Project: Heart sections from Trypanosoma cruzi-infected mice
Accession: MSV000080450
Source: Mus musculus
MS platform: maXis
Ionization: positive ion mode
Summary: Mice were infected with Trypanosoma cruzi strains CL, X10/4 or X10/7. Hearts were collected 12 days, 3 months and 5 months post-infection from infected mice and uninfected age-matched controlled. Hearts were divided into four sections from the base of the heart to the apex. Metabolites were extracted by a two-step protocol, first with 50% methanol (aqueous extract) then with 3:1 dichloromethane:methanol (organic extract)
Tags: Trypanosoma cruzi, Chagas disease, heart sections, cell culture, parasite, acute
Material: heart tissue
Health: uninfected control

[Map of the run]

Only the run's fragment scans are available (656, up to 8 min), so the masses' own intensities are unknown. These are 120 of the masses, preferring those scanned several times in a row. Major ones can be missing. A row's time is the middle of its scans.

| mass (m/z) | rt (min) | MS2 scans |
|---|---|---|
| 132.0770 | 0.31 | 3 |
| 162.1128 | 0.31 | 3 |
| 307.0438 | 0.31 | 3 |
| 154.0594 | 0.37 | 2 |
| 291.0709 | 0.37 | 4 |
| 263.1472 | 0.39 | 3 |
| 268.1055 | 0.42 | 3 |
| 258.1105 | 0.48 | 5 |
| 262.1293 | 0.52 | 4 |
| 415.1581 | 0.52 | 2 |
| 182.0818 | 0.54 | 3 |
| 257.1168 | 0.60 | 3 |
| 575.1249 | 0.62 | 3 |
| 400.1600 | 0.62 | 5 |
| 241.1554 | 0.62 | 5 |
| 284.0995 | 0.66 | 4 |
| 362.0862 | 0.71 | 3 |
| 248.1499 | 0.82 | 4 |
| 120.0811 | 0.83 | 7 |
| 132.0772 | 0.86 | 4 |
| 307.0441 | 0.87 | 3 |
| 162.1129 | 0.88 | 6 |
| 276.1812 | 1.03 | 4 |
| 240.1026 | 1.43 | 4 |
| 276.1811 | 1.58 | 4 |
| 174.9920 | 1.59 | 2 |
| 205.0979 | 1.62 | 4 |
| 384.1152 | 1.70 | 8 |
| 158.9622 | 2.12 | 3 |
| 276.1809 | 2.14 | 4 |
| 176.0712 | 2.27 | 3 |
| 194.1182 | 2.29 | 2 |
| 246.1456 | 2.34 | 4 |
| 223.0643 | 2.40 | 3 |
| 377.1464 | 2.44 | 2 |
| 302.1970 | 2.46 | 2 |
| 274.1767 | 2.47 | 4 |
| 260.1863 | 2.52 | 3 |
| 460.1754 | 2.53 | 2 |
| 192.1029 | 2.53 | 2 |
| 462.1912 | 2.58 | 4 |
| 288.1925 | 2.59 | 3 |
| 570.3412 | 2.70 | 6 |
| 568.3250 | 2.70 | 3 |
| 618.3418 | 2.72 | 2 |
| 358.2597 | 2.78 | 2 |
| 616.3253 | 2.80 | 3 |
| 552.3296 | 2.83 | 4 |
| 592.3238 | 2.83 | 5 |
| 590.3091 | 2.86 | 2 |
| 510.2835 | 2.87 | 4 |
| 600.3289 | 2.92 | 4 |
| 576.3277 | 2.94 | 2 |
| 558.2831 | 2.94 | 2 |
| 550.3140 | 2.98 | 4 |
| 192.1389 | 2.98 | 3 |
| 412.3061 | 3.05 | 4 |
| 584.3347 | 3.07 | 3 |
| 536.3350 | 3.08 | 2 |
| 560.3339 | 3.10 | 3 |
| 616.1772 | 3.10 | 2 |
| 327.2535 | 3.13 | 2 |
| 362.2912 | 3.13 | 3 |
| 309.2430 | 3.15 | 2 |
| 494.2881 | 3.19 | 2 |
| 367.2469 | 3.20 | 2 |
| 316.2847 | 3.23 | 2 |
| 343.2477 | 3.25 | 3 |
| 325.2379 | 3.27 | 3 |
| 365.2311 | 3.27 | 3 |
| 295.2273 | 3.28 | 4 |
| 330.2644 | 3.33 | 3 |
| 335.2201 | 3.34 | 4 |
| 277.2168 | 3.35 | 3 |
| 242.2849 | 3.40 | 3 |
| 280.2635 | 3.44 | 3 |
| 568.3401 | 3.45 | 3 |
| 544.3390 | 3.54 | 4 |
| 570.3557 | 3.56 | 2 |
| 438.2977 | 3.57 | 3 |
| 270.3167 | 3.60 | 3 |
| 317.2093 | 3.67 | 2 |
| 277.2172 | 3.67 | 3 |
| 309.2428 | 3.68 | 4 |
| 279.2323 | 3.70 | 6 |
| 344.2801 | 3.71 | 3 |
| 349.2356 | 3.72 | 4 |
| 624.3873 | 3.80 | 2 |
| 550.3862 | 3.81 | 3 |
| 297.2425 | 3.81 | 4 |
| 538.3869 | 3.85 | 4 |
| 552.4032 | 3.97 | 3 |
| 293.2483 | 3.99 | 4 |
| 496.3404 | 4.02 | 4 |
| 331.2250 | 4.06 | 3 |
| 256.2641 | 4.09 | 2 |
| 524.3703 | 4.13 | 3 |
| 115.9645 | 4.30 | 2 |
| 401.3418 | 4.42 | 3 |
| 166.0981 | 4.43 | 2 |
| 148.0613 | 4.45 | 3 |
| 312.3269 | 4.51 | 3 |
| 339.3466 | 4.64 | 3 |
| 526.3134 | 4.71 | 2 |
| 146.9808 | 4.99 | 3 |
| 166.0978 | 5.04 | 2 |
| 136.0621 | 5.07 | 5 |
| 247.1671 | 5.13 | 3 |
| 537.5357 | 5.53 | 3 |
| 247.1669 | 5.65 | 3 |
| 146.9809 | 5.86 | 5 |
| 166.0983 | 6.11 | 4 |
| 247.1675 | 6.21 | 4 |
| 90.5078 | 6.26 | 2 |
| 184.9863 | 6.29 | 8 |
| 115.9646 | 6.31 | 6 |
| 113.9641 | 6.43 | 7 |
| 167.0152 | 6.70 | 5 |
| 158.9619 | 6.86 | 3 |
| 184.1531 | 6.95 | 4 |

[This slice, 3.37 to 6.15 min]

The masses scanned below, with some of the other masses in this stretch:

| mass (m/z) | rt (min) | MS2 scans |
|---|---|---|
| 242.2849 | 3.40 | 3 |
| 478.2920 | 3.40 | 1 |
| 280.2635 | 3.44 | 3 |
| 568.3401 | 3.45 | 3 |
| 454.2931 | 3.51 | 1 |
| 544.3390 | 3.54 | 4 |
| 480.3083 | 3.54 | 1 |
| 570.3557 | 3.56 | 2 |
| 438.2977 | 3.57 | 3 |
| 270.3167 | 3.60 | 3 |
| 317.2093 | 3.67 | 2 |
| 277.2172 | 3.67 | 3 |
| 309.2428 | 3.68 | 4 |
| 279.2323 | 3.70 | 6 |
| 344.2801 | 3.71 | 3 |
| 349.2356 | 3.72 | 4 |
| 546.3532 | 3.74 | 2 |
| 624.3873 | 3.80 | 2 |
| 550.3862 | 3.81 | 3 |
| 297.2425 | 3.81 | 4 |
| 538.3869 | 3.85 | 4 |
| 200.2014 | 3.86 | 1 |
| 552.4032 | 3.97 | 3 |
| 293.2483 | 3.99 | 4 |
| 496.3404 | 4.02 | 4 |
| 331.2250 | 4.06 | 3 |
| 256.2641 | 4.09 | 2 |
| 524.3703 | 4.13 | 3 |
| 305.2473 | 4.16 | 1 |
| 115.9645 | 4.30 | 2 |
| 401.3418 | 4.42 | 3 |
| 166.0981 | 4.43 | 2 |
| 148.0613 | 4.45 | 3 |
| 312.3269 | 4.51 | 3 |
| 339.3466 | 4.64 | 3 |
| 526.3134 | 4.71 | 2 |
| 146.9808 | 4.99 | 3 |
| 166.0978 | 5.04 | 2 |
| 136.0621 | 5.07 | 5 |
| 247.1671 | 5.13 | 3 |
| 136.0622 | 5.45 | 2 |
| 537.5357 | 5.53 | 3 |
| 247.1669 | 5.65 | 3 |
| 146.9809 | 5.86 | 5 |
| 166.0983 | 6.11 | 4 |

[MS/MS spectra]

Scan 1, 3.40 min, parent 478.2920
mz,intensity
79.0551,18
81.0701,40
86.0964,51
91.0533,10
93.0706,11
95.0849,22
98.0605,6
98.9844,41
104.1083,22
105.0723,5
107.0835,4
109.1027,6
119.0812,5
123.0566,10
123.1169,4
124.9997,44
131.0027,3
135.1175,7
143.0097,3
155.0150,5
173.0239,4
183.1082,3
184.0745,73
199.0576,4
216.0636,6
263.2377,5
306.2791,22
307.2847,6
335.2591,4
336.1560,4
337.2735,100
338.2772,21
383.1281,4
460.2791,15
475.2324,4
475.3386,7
The ion is C23H45NO7P+. (p = 1.00).
Fragment ions:
79.0551: C6H7+
81.0701: C6H9+
86.0964: C5H12N+
91.0533: C7H7+
93.0706: C7H9+
95.0849: C7H11+
98.0605: C5H8NO+
98.9844: H4O4P+
104.1083: C5H14NO+
109.1027: C8H13+
123.1169: C9H15+
124.9997: C2H6O4P+
135.1175: C10H15+
184.0745: C5H15NO4P+
216.0636: C5H15NO6P+
263.2377: C18H31O+
306.2791: C20H36NO+
335.2591: C21H35O3+
337.2735: C21H37O3+

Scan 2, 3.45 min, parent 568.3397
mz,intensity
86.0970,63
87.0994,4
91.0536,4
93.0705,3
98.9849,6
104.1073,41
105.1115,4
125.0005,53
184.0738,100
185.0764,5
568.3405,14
Level 3: LPC 22:6 | C30H50NO7P | [M+H]+.
Fragment ions:
86.0970: C5H12N+
98.9849: H4O4P+
104.1073: C5H14NO+
125.0005: C2H6O4P+
184.0738: C5H15NO4P+
568.3405: precursor

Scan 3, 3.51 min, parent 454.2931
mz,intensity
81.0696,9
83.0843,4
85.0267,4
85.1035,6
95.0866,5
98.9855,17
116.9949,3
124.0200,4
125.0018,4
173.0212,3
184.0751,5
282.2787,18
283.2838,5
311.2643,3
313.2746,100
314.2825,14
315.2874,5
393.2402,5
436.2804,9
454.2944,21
[M+H]+ of LPE 16:0, C21H44NO7P (rule-based lipid annotation).
Fragment ions:
81.0696: C6H9+
95.0866: C7H11+
98.9855: H4O4P+
282.2787: C18H36NO+
313.2746: C19H37O3+
393.2402: C19H38O6P+ loss of C2H7NO
436.2804: C21H43NO6P+ loss of H2O
454.2944: precursor

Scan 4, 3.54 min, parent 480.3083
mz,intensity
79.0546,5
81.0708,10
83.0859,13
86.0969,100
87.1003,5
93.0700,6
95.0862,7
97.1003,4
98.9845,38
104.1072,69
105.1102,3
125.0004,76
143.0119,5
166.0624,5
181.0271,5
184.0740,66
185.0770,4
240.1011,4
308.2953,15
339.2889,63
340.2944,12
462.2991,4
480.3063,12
The ion is C23H47NO7P+. (p = 1.00).
Fragment ions:
79.0546: C6H7+
81.0708: C6H9+
83.0859: C6H11+
86.0969: C5H12N+
93.0700: C7H9+
95.0862: C7H11+
98.9845: H4O4P+
104.1072: C5H14NO+
125.0004: C2H6O4P+
166.0624: C5H13NO3P+
181.0271: C5H10O5P+
184.0740: C5H15NO4P+
308.2953: C20H38NO+
339.2889: C21H39O3+
462.2991: C23H45NO6P+ loss of H2O
480.3063: precursor

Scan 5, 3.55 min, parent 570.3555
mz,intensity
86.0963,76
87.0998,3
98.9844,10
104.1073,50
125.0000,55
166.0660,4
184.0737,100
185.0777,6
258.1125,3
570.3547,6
LPC 22:5, C30H52NO7P, [M+H]+; lysophosphatidylcholine by its class-specific fragments. Double-bond position and branching are not determined.
Fragment ions:
86.0963: C5H12N+
98.9844: H4O4P+
104.1073: C5H14NO+
125.0000: C2H6O4P+
184.0737: C5H15NO4P+
570.3547: precursor

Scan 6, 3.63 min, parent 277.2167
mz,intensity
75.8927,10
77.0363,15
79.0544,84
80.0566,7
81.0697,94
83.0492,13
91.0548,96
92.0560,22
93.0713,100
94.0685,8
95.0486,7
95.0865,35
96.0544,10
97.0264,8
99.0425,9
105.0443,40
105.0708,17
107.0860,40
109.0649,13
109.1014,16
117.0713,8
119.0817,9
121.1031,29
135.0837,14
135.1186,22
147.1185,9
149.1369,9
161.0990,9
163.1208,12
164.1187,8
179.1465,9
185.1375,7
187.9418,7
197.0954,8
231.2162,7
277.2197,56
The ion is C18H29O2+. (p = 1.00).
Fragment ions:
79.0544: C6H7+
81.0697: C6H9+
83.0492: C5H7O+
91.0548: C7H7+
93.0713: C7H9+
95.0486: C6H7O+
95.0865: C7H11+
105.0708: C8H9+
107.0860: C8H11+
109.0649: C7H9O+
109.1014: C8H13+
117.0713: C9H9+
135.1186: C10H15+
147.1185: C11H15+
277.2197: precursor

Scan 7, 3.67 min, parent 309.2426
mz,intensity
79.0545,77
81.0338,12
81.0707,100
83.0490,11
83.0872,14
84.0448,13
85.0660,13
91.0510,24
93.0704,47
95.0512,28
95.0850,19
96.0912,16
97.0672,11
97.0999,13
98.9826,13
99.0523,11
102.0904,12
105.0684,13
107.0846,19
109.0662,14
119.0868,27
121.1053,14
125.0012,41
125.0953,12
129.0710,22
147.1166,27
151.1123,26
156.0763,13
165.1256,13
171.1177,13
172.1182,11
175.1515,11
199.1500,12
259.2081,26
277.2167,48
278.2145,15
The ion is C19H33O3+. (p = 1.00).
Fragment ions:
79.0545: C6H7+
81.0338: C5H5O+
81.0707: C6H9+
83.0490: C5H7O+
85.0660: C5H9O+
93.0704: C7H9+
95.0850: C7H11+
107.0846: C8H11+
109.0662: C7H9O+
119.0868: C9H11+
125.0953: C8H13O+
129.0710: C10H9+
147.1166: C11H15+
151.1123: C10H15O+
259.2081: C18H27O+
277.2167: C18H29O2+ loss of CH4O

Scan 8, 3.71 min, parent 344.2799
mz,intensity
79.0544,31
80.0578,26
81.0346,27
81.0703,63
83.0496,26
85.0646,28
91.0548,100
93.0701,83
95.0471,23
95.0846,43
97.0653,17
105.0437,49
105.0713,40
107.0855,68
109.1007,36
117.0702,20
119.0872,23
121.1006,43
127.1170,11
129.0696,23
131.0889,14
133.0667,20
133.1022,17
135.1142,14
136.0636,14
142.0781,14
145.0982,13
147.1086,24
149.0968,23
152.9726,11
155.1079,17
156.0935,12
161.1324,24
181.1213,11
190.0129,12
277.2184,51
The ion is C19H38NO4+. (p = 0.92).
Fragment ions:
79.0544: C6H7+
81.0346: C5H5O+
81.0703: C6H9+
83.0496: C5H7O+
85.0646: C5H9O+
91.0548: C7H7+
93.0701: C7H9+
95.0846: C7H11+
97.0653: C6H9O+
105.0713: C8H9+
107.0855: C8H11+
109.1007: C8H13+
117.0702: C9H9+
119.0872: C9H11+
121.1006: C9H13+
129.0696: C10H9+
133.1022: C10H13+
149.0968: C10H13O+
155.1079: C9H15O2+
161.1324: C12H17+
277.2184: C18H29O2+

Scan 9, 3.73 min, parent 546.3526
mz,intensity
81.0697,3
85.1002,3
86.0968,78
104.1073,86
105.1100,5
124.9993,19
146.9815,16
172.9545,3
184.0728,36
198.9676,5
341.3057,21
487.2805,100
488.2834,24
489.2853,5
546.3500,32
Tentative: LPC 18:0 (C26H54NO7P, [M+Na]+).
Fragment ions:
86.0968: C5H12N+
104.1073: C5H14NO+
146.9815: C2H5NaO4P+
341.3057: C21H41O3+
487.2805: C23H45NaO7P+ loss of C3H9N
546.3500: precursor

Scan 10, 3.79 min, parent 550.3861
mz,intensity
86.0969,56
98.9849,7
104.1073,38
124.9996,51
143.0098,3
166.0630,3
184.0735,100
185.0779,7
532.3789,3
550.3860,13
LPC 20:1, C28H56NO7P, [M+H]+; lysophosphatidylcholine by its class-specific fragments.
Fragment ions:
86.0969: C5H12N+
98.9849: H4O4P+
104.1073: C5H14NO+
124.9996: C2H6O4P+
184.0735: C5H15NO4P+
550.3860: precursor

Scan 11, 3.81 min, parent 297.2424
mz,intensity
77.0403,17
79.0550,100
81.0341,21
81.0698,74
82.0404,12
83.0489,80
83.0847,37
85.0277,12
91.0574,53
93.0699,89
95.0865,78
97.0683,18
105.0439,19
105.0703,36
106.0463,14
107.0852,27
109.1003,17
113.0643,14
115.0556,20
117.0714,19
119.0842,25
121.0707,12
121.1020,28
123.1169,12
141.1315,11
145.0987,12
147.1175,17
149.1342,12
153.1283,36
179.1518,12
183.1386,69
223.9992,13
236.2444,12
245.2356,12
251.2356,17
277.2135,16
The ion is C18H33O3+. (p = 1.00).
Fragment ions:
79.0550: C6H7+
81.0341: C5H5O+
81.0698: C6H9+
83.0489: C5H7O+
83.0847: C6H11+
85.0277: C4H5O2+
93.0699: C7H9+
95.0865: C7H11+
105.0703: C8H9+
107.0852: C8H11+
109.1003: C8H13+
115.0556: C9H7+
117.0714: C9H9+
121.1020: C9H13+
123.1169: C9H15+
147.1175: C11H15+
149.1342: C11H17+
153.1283: C10H17O+
183.1386: C11H19O2+

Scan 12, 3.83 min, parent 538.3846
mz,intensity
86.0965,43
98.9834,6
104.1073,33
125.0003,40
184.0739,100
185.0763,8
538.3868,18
Level 3: LPC 19:0 | C27H56NO7P | [M+H]+.
Fragment ions:
86.0965: C5H12N+
98.9834: H4O4P+
104.1073: C5H14NO+
125.0003: C2H6O4P+
184.0739: C5H15NO4P+
538.3868: precursor

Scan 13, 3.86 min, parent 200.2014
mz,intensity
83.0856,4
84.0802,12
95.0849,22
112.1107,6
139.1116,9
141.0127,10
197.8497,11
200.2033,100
Ion C12H26NO+, likely [M+H]+ of C12H25NO; structure open. (p = 0.93).
Fragment ions:
83.0856: C6H11+
84.0802: C5H10N+
95.0849: C7H11+
200.2033: precursor

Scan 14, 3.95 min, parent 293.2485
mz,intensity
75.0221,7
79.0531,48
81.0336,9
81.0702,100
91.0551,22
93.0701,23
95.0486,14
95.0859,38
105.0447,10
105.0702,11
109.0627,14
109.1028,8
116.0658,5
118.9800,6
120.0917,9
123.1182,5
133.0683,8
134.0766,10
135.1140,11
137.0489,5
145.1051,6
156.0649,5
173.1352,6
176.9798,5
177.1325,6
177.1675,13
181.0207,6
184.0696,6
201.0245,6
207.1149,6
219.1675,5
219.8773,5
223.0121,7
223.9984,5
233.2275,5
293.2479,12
The ion is C19H33O2+. (p = 0.99).
Fragment ions:
81.0336: C5H5O+
81.0702: C6H9+
91.0551: C7H7+
93.0701: C7H9+
95.0486: C6H7O+
95.0859: C7H11+
105.0702: C8H9+
109.1028: C8H13+
123.1182: C9H15+
233.2275: C17H29+ loss of C2H4O2
293.2479: precursor

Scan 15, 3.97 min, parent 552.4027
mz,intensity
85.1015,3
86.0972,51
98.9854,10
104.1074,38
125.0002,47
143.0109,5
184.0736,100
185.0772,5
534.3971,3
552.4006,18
Fragments are those of a lysophosphatidylcholine. Mass fits LPC 20:0, C28H58NO7P, as [M+H]+.
Fragment ions:
86.0972: C5H12N+
98.9854: H4O4P+
104.1074: C5H14NO+
125.0002: C2H6O4P+
143.0109: C2H8O5P+
184.0736: C5H15NO4P+
552.4006: precursor

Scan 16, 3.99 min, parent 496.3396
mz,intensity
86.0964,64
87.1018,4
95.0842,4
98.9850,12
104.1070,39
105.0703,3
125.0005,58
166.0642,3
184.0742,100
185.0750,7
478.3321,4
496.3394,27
LPC 16:0, C24H50NO7P, [M+H]+; lysophosphatidylcholine by its class-specific fragments.
Fragment ions:
86.0964: C5H12N+
98.9850: H4O4P+
104.1070: C5H14NO+
125.0005: C2H6O4P+
184.0742: C5H15NO4P+
496.3394: precursor

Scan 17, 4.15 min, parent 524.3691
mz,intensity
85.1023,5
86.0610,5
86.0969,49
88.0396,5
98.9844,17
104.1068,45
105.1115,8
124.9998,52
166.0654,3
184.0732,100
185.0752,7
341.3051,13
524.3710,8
Level 3: LPC 18:0 | C26H54NO7P | [M+H]+.
Fragment ions:
85.1023: C6H13+
86.0610: C4H8NO+
86.0969: C5H12N+
88.0396: C3H6NO2+
98.9844: H4O4P+
104.1068: C5H14NO+
124.9998: C2H6O4P+
184.0732: C5H15NO4P+
341.3051: C21H41O3+
524.3710: precursor

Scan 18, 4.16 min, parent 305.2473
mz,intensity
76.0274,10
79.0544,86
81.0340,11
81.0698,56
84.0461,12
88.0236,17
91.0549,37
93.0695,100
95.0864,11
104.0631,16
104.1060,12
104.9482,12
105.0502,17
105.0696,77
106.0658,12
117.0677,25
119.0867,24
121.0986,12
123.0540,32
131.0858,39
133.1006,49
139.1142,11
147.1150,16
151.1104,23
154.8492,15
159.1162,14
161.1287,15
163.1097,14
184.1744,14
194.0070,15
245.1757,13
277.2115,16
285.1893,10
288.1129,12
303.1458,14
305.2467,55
The ion is C20H33O2+. (p = 1.00).
Fragment ions:
79.0544: C6H7+
81.0340: C5H5O+
81.0698: C6H9+
91.0549: C7H7+
93.0695: C7H9+
95.0864: C7H11+
105.0696: C8H9+
119.0867: C9H11+
131.0858: C10H11+
133.1006: C10H13+
159.1162: C12H15+
305.2467: precursor

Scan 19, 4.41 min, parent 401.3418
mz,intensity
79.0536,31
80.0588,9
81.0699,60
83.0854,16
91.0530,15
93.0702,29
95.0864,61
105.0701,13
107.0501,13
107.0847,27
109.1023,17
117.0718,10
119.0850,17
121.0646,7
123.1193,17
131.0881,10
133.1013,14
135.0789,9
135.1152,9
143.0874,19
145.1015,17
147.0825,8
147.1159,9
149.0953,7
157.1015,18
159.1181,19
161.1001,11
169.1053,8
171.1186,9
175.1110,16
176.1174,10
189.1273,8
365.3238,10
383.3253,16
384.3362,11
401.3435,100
Ion C27H45O2+, likely [M+H]+ of C27H44O2; structure open. (p = 0.94).
Fragment ions:
79.0536: C6H7+
81.0699: C6H9+
83.0854: C6H11+
93.0702: C7H9+
95.0864: C7H11+
105.0701: C8H9+
107.0501: C7H7O+
107.0847: C8H11+
109.1023: C8H13+
119.0850: C9H11+
121.0646: C8H9O+
133.1013: C10H13+
145.1015: C11H13+
149.0953: C10H13O+
157.1015: C12H13+
159.1181: C12H15+
171.1186: C13H15+
175.1110: C12H15O+
189.1273: C13H17O+
365.3238: C27H41+ loss of 2 H2O
401.3435: precursor
Possible structures for C27H44O2 [M+H]+ (probability):
7-Oxocholesterol, CC(C)CCCC(C)C1CCC2C3C(=O)C=C4CC(O)CCC4(C)C3CCC12C, p=0.33
alfacalcidol, C=C1C(=CC=C2CCCC3(C)C2CCC3C(C)CCCC(C)C)CC(O)CC1O, p=0.12
5.alpha.Cholest-7-ene-3.beta.ol-6-one, CC(C)CCCC(C)C1CCC2C3=CC(=O)C4CC(O)CCC4(C)C3CCC21C, p=0.10
CC(C)CCCC(C)C1CCC2C3CCC4C(O)C(=O)C=CC4(C)C3CCC12C, p=0.09
CC(C)CCCC(C)C1CCC2C3CCC4CC(=O)C(=O)CC4(C)C3CCC12C, p=0.04
other, p=0.32

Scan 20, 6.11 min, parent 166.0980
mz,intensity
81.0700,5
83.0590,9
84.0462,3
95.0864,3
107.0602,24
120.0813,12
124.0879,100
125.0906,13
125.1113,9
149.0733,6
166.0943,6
Ion C8H12N3O+, likely [M+H]+ of C8H11N3O; structure open. (p = 0.92).
Fragment ions:
81.0700: C6H9+ loss of C2H3N3O
107.0602: C6H7N2+ loss of C2H5NO
124.0879: C6H10N3+ loss of C2H2O
Possible structures for C8H11N3O [M+H]+ (probability):
N-(4,6-dimethylpyrimidin-2-yl)acetamide, CC(=O)Nc1nc(C)cc(C)n1, p=0.05
N-(2,5-dimethylpyrimidin-4-yl)acetamide, CC(=O)Nc1nc(C)ncc1C (in silico), p=0.05
other, p=0.90

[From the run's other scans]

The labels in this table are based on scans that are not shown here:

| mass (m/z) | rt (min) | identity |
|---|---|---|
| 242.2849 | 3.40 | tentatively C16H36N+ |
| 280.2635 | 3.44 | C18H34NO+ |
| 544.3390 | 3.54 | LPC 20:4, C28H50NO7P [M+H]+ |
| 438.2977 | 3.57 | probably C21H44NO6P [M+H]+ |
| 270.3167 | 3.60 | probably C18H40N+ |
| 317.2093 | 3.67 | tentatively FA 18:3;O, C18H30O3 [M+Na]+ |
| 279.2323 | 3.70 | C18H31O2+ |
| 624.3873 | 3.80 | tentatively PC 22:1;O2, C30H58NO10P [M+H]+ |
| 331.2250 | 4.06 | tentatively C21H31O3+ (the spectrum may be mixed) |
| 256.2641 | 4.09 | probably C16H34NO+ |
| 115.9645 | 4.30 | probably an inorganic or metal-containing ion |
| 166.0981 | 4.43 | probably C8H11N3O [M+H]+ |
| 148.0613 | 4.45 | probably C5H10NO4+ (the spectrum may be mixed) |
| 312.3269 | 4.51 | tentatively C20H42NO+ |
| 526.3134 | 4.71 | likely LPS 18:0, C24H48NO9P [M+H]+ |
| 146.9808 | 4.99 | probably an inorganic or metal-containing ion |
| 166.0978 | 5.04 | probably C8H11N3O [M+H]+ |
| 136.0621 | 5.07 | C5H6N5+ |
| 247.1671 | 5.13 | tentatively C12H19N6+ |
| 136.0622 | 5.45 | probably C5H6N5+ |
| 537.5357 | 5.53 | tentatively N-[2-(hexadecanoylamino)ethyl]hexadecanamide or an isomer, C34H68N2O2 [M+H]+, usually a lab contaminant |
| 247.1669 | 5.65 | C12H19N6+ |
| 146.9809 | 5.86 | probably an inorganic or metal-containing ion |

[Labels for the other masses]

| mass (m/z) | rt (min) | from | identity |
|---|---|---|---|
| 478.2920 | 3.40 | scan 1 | C23H45NO7P+ |
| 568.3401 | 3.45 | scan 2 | LPC 22:6, C30H50NO7P [M+H]+ |
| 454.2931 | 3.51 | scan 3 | LPE 16:0, C21H44NO7P [M+H]+ |
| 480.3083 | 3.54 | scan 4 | C23H47NO7P+ |
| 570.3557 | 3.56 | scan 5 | LPC 22:5, C30H52NO7P [M+H]+ |
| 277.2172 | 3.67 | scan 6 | C18H29O2+ |
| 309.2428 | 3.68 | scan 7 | C19H33O3+ |
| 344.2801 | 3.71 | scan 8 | C19H38NO4+ |
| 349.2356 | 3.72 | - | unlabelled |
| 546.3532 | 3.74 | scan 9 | tentatively LPC 18:0 or an isomer, C26H54NO7P [M+Na]+ |
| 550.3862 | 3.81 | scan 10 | LPC 20:1, C28H56NO7P [M+H]+ |
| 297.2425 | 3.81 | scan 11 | C18H33O3+ |
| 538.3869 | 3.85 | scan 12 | LPC 19:0, C27H56NO7P [M+H]+ |
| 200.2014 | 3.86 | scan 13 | probably C12H25NO [M+H]+ |
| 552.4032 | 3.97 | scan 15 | LPC 20:0, C28H58NO7P [M+H]+ |
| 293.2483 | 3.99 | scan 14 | C19H33O2+ |
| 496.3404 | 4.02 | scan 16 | LPC 16:0, C24H50NO7P [M+H]+ |
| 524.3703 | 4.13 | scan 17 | LPC 18:0, C26H54NO7P [M+H]+ |
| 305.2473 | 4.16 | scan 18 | C20H33O2+ |
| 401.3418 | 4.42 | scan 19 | probably C27H44O2 [M+H]+ |
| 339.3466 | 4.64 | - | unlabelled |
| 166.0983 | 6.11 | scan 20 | probably C8H11N3O [M+H]+ |